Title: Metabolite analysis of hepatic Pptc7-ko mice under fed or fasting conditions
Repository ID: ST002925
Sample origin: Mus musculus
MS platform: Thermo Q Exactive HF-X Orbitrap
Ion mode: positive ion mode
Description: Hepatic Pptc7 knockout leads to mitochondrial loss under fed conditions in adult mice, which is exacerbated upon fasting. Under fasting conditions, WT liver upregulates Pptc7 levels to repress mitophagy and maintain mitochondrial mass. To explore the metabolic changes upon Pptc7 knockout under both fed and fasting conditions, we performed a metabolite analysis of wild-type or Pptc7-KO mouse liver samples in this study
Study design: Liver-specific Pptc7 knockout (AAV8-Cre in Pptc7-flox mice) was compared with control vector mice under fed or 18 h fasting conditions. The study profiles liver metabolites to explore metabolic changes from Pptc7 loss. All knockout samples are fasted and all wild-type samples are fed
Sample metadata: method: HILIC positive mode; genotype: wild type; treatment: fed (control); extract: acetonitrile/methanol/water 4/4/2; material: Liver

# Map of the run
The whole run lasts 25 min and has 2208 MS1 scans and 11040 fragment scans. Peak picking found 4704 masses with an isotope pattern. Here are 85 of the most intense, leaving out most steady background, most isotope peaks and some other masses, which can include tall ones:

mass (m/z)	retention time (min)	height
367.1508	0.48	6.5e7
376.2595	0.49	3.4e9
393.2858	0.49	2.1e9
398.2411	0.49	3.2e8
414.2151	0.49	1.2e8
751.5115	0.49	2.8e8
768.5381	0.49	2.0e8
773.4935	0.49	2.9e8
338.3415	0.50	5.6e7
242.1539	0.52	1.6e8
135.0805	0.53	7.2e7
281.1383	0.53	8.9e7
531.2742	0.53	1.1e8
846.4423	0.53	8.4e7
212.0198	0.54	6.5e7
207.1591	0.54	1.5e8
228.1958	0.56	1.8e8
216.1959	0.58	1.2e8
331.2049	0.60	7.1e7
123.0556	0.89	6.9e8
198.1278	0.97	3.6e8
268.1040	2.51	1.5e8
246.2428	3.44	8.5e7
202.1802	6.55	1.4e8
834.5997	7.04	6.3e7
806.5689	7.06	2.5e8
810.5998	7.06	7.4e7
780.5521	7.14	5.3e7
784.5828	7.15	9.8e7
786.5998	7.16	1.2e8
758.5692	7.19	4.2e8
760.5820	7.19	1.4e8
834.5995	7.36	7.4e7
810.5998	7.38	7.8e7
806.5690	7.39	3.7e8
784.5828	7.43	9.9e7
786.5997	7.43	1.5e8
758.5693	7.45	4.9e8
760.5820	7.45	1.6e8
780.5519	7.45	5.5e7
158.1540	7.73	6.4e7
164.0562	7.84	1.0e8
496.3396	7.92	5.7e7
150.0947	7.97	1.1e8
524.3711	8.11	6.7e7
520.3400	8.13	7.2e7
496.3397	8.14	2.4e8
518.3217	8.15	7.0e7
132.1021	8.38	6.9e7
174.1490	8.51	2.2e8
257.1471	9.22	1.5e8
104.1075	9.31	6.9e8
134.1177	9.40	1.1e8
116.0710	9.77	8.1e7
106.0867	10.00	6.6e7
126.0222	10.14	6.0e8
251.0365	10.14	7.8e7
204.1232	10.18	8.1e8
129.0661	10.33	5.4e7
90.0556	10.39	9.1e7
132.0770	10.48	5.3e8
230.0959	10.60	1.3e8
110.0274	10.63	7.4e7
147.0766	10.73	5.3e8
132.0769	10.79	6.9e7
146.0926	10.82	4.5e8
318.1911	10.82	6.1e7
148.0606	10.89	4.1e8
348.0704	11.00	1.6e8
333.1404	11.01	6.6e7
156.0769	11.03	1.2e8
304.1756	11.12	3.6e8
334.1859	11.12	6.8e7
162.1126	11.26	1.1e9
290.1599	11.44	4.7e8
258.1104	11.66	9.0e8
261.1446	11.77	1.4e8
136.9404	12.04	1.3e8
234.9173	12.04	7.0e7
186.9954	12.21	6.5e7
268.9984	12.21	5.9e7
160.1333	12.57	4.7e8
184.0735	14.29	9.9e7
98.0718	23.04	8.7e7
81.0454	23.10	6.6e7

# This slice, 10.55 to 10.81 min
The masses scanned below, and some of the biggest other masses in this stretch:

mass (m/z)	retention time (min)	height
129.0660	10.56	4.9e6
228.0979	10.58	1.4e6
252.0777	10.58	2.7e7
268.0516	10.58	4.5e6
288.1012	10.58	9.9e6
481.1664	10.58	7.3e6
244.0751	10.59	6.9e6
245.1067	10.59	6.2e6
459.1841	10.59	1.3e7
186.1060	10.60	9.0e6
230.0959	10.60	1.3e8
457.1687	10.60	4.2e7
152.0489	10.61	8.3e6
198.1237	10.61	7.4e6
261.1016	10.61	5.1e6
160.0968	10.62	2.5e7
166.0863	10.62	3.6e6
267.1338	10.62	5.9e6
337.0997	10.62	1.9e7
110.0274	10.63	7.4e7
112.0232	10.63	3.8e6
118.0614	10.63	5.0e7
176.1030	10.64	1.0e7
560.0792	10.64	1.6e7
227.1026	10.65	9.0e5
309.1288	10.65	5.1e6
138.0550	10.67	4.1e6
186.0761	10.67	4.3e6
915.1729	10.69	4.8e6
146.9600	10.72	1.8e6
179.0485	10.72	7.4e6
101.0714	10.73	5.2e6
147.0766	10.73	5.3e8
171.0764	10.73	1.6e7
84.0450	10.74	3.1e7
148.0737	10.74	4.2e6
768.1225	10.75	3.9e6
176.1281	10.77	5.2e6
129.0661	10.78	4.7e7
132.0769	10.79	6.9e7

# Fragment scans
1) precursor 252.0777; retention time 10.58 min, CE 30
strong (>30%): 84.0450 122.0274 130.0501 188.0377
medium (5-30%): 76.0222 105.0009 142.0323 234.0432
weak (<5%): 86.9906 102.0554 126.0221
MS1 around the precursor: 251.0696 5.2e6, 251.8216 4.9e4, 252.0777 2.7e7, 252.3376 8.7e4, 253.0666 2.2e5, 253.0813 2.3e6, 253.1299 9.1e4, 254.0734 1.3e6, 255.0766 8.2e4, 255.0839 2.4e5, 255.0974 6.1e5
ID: Likely Ergothioneine, C[N+](C)(C)C(Cc1cnc([S-])[nH]1)C(=O)O (C9H15N3O2S, [M+Na]+). This ion alone may not settle the call. (p = 0.72).
Peaks:
- 142.0323 C6H8NOS+
- 130.0501 C6H7N2Na+•
- 122.0274 C3H8NO2S+
- 105.0009 C3H5O2S+
- 84.0450 C4H6NO+
- 76.0222 C2H6NS+

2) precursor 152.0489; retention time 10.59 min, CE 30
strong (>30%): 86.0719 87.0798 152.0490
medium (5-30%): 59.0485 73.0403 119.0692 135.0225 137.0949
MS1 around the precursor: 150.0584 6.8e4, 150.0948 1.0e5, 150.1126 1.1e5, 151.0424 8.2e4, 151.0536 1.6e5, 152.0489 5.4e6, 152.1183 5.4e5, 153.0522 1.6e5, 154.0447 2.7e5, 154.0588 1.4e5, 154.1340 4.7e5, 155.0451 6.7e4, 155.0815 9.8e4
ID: Tentatively hypotaurocyamine, N=C(N)NCCS(=O)O (C3H9N3O2S, [M+H]+). (p = 0.68).
Peaks:
- 152.0490 C3H10N3O2S+ precursor
- 135.0225 C3H7N2O2S+ (NH3 lost)
- 86.0719 C3H8N3+ (H2O2S lost)
- 73.0403 C2H5N2O+ (CH5NOS lost)
Chance of each structure for C3H9N3O2S [M+H]+:
- hypotaurocyamine, N=C(N)NCCS(=O)O (0.68)
- something else (0.32)

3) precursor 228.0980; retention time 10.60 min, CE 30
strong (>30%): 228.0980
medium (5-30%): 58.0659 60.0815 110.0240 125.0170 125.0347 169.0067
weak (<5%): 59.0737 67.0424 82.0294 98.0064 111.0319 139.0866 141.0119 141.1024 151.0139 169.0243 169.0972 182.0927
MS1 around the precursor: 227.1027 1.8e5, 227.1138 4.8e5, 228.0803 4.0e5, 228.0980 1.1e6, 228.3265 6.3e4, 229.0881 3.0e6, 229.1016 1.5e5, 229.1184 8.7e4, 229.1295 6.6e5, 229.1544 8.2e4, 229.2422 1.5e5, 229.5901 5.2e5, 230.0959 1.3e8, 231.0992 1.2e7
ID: Best ion formula, uncertain: C9H14N3O4+. (p = 0.60).
Peaks:
- 228.0980 C9H14N3O4+ precursor
- 182.0927 C8H12N3O2+ (CH2O2 lost)
- 169.0972 C8H13N2O2+ (CHNO2 lost)
- 169.0243 C6H5N2O4+ (C3H9N lost)
- 141.1024 C7H13N2O+ (C2HNO3 lost)
- 139.0866 C7H11N2O+ (C2H3NO3 lost)
- 125.0347 C5H5N2O2+
- 110.0240 C5H4NO2+
- 82.0294 C4H4NO+
- 60.0815 C3H10N+
- 58.0659 C3H8N+

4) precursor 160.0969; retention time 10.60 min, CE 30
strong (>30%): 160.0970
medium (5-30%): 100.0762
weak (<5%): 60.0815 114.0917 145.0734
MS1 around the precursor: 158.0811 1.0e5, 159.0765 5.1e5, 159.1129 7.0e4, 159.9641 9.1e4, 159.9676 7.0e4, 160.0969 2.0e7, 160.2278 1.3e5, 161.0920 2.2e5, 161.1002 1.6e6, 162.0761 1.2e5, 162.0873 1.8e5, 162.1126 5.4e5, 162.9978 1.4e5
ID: C7H14NO3+; most likely C7H13NO3 as [M+H]+. No structure assigned. (p = 0.83).
Peaks:
- 160.0970 C7H14NO3+ precursor
- 114.0917 C6H12NO+ (CH2O2 lost)
- 100.0762 C5H10NO+ (C2H4O2 lost)
- 60.0815 C3H10N+

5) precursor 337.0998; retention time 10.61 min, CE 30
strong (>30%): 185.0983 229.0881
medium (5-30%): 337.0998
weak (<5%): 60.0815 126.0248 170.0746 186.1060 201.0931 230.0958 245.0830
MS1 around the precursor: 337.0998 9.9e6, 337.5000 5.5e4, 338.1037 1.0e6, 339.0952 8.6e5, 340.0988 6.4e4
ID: Tentative formulas, best first: C11H21N4O4S2+ 0.14.

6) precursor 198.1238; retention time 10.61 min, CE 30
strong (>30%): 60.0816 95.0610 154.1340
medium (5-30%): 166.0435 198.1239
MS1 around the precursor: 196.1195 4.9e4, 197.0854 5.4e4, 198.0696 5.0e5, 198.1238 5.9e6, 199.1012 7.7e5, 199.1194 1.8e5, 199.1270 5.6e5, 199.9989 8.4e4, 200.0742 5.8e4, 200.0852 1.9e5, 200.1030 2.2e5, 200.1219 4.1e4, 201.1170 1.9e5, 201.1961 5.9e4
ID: Likely Hercynine, C[N+](C)(C)C(Cc1cnc[nH]1)C(=O)[O-] (C9H15N3O2, [M+H]+). (p = 0.70). Class: Carboxylic acids and derivatives.
Peaks:
- 198.1239 C9H16N3O2+ precursor
- 154.1340 C8H16N3+ (CO2 lost)
- 95.0610 C5H7N2+
- 60.0816 C3H10N+ protonated trimethylamine
Chance of each structure for C9H15N3O2 [M+H]+:
- Hercynine, C[N+](C)(C)C(Cc1cnc[nH]1)C(=O)[O-] (0.70)
- something else (0.30)

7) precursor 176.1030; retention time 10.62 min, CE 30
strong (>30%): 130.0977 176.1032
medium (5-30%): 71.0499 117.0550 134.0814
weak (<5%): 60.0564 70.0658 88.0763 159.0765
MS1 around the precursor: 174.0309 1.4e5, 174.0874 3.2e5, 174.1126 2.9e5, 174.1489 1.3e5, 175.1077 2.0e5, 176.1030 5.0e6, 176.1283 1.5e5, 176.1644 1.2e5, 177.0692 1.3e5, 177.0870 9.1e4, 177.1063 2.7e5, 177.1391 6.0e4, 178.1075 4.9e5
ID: Tentatively 5-Guanidino-2-hydroxypentanoic acid, N=C(N)NCCCC(O)C(=O)O (C6H13N3O3, [M+H]+). (p = 0.61).
Peaks:
- 176.1032 C6H14N3O3+ precursor
- 159.0765 C6H11N2O3+ (NH3 lost)
- 134.0814 C5H12NO3+ (CH2N2 lost)
- 130.0977 C5H12N3O+ (CH2O2 lost)
- 117.0550 C5H9O3+ (CH5N3 lost)
- 71.0499 C4H7O+
Chance of each structure for C6H13N3O3 [M+H]+:
- 5-Guanidino-2-hydroxypentanoic acid, N=C(N)NCCCC(O)C(=O)O (0.61)
- something else (0.39)

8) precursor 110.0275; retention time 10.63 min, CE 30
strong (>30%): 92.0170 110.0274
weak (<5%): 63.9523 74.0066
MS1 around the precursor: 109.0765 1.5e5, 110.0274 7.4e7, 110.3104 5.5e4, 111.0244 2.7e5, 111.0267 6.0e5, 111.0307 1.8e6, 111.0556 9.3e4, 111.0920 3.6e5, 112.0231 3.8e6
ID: Best ion formula, uncertain: C2H8NO2S+. (p = 0.55).
Peaks:
- 110.0274 C2H8NO2S+ precursor
- 92.0170 C2H6NOS+ (H2O lost)
Chance of each structure for C2H7NO2S [M+H]+:
- Hypotaurine, NCCS(=O)O (0.44)
- something else (0.56)

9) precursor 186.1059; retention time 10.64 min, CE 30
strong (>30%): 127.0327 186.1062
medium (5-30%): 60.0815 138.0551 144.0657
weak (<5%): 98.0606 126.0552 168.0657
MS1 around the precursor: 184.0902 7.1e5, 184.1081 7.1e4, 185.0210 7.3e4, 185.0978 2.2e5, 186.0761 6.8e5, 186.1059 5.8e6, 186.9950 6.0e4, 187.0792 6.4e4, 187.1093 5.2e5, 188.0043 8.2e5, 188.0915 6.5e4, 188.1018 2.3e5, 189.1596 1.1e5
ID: Best ion formula, uncertain: C8H16N3S+. Possibly formed in the source. (p = 0.53).
Peaks:
- 186.1062 C8H16N3S+ precursor
- 127.0327 C5H7N2S+ (C3H9N lost)
- 60.0815 C3H10N+

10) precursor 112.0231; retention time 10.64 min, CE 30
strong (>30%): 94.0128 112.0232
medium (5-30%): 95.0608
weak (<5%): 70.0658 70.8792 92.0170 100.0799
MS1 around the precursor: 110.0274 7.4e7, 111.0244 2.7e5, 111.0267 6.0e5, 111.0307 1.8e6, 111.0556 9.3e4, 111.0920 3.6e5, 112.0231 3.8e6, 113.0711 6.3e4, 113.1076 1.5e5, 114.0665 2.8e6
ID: Neutral losses: H2O to 94.0128.

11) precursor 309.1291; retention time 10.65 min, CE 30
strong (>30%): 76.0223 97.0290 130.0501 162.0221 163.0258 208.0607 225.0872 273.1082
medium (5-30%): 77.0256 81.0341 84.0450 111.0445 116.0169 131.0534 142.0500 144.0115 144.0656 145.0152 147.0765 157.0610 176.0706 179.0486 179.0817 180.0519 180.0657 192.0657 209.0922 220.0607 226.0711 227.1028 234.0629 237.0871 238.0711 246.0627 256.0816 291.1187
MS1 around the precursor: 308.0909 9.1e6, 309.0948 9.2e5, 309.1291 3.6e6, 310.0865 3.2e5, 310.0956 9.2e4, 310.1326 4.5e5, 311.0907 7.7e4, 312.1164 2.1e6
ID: [M+H]+ of C11H20N2O8; a weak lead is NC(=O)CCC(NCC(=O)C(O)C(O)C(O)CO)C(=O)O or something close to it. (p = 0.52).
Peaks:
- 291.1187 C11H19N2O7+ (H2O lost)
- 273.1082 C11H17N2O6+ (2 H2O lost)
- 256.0816 C11H14NO6+ (2 H2O + NH3 lost)
- 238.0711 C11H12NO5+
- 237.0871 C11H13N2O4+
- 227.1028 C10H15N2O4+
- 226.0711 C10H12NO5+
- 225.0872 C10H13N2O4+
- 220.0607 C11H10NO4+
- 209.0922 C10H13N2O3+
- 208.0607 C10H10NO4+
- 192.0657 C10H10NO3+
- 180.0657 C9H10NO3+
- 179.0817 C9H11N2O2+
- 176.0706 C10H10NO2+
- 157.0610 C6H9N2O3+
- 147.0765 C5H11N2O3+
- 144.0656 C6H10NO3+
- 142.0500 C6H8NO3+
- 130.0501 C5H8NO3+
- 111.0445 C6H7O2+
- 97.0290 C5H5O2+
- 84.0450 C4H6NO+
- 81.0341 C5H5O+
Chance of each structure for C11H20N2O8 [M+H]+:
- NC(=O)CCC(NCC(=O)C(O)C(O)C(O)CO)C(=O)O (0.41)
- something else (0.59)

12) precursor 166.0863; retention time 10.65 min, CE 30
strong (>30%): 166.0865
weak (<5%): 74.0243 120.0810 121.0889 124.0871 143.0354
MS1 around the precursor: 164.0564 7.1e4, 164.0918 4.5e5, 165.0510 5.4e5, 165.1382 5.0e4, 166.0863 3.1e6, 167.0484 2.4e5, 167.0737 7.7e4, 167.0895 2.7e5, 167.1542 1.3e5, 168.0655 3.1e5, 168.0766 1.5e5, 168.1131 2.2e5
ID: C9H12NO2+; most likely C9H11NO2 as [M+H]+. No structure assigned. (p = 0.74).
Peaks:
- 166.0865 C9H12NO2+ precursor
- 121.0889 C8H11N+•
- 120.0810 C8H10N+ (CH2O2 lost)
- 74.0243 C2H4NO2+ (C7H8 lost)

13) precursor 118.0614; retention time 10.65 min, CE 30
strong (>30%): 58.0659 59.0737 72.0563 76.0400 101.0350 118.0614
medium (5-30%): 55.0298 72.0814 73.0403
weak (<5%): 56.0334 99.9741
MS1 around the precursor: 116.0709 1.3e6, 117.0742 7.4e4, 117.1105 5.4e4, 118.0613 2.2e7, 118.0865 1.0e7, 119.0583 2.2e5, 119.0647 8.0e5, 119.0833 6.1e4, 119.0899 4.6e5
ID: C3H8N3O2+; most likely C3H7N3O2 as [M+H]+. No structure assigned. (p = 0.99).
Peaks:
- 118.0614 C3H8N3O2+ precursor
- 101.0350 C3H5N2O2+ (NH3 lost)
- 76.0400 C2H6NO2+ (CH2N2 lost)
- 73.0403 C2H5N2O+ (CH3NO lost)
- 55.0298 C2H3N2+ (CH5NO2 lost)

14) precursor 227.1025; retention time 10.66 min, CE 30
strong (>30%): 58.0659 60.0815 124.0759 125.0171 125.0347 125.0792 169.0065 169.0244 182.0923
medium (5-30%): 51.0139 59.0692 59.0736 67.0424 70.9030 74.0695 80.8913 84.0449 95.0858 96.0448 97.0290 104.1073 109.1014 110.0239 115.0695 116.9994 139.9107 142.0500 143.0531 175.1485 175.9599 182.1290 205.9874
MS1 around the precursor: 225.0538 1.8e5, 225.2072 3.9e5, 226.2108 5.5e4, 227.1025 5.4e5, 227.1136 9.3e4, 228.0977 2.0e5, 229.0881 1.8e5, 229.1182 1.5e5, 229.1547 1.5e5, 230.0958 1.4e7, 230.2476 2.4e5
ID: Best ion formula, uncertain: C10H15N2O4+. A better scan would help confirm this. (p = 0.71).
Peaks:
- 169.0244 C6H5N2O4+ (C4H10 lost)
- 142.0500 C6H8NO3+ (C4H7NO lost)
- 125.0347 C5H5N2O2+
- 124.0759 C7H10NO+
- 110.0239 C5H4NO2+
- 109.1014 C8H13+
- 97.0290 C5H5O2+
- 96.0448 C5H6NO+
- 95.0858 C7H11+
- 84.0449 C4H6NO+
- 60.0815 C3H10N+
- 58.0659 C3H8N+
Chance of each structure for C10H14N2O4 [M+H]+:
- Porphobilinogen, NCc1[nH]cc(CCC(=O)O)c1CC(=O)O (0.19)
- something else (0.81)

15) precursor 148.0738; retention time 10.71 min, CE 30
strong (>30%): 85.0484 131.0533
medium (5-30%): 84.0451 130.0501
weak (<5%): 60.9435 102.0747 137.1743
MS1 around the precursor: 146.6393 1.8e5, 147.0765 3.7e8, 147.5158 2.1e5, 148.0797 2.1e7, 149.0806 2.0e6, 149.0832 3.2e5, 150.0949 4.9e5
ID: Small ions: 84.0451 C4H6NO+. The spectrum may be mixed.

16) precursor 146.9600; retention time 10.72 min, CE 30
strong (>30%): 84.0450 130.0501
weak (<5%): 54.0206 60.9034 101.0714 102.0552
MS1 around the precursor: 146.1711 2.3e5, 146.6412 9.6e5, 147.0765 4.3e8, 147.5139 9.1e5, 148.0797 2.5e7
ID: No annotation. The spectrum may be mixed.

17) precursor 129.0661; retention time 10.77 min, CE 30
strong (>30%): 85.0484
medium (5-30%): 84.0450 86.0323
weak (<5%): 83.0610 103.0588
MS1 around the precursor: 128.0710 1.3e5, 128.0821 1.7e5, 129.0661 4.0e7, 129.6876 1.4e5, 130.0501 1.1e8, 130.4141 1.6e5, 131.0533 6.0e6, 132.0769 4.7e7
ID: Best ion formula, uncertain: C5H9N2O2+. Much of the strong signal is not assigned to this ion.

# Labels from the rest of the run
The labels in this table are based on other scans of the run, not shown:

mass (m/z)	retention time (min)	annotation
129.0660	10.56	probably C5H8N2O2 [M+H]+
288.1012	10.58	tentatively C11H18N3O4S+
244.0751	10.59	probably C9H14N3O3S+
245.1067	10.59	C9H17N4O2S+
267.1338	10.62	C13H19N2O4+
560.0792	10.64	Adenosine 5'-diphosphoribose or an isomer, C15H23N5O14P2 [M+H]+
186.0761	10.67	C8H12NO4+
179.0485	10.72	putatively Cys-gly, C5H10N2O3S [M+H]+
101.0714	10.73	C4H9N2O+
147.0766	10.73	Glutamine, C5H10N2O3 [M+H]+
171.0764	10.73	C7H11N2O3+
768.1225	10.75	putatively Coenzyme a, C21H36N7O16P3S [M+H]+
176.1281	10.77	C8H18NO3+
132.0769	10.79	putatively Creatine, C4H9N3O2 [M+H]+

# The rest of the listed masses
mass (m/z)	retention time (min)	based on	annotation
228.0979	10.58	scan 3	tentatively C9H14N3O4+
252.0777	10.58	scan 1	likely Ergothioneine, C9H15N3O2S [M+Na]+
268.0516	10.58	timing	probably [M+K]+ of the molecule that gives 252.0777 (likely Ergothioneine)
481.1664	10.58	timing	probably [2M+Na]+ of the molecule that gives 252.0777 (likely Ergothioneine)
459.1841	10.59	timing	probably [2M+H]+ of the molecule that gives 252.0777 (likely Ergothioneine)
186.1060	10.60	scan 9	tentatively C8H16N3S+
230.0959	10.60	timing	probably [M+H]+ of the molecule that gives 252.0777 (likely Ergothioneine)
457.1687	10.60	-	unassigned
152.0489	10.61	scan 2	tentatively hypotaurocyamine, C3H9N3O2S [M+H]+
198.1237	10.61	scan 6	likely Hercynine, C9H15N3O2 [M+H]+
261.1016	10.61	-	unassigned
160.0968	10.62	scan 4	probably C7H13NO3 [M+H]+
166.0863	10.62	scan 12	probably C9H11NO2 [M+H]+
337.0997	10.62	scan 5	unassigned
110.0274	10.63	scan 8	tentatively C2H8NO2S+
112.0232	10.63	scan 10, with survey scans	probably an isotope peak of 110.0274
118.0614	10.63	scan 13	probably C3H7N3O2 [M+H]+
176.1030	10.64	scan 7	tentatively 5-Guanidino-2-hydroxypentanoic acid, C6H13N3O3 [M+H]+
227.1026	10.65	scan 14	tentatively C10H15N2O4+
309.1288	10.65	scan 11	tentatively NC(=O)CCC(NCC(=O)C(O)C(O)C(O)CO)C(=O)O or an isomer, C11H20N2O8 [M+H]+
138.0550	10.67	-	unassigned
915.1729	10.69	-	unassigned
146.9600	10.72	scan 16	unassigned
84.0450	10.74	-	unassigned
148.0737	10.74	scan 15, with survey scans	probably an isotope peak of 147.0766
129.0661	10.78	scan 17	tentatively C5H9N2O2+ (the spectrum may be mixed)

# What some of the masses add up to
- At 10.58 min, 5 masses probably come from one molecule, likely Ergothioneine (C9H15N3O2S): 252.0777 [M+Na]+, 230.0959 [M+H]+, 268.0516 [M+K]+, 459.1841 [2M+H]+ and 481.1664 [2M+Na]+.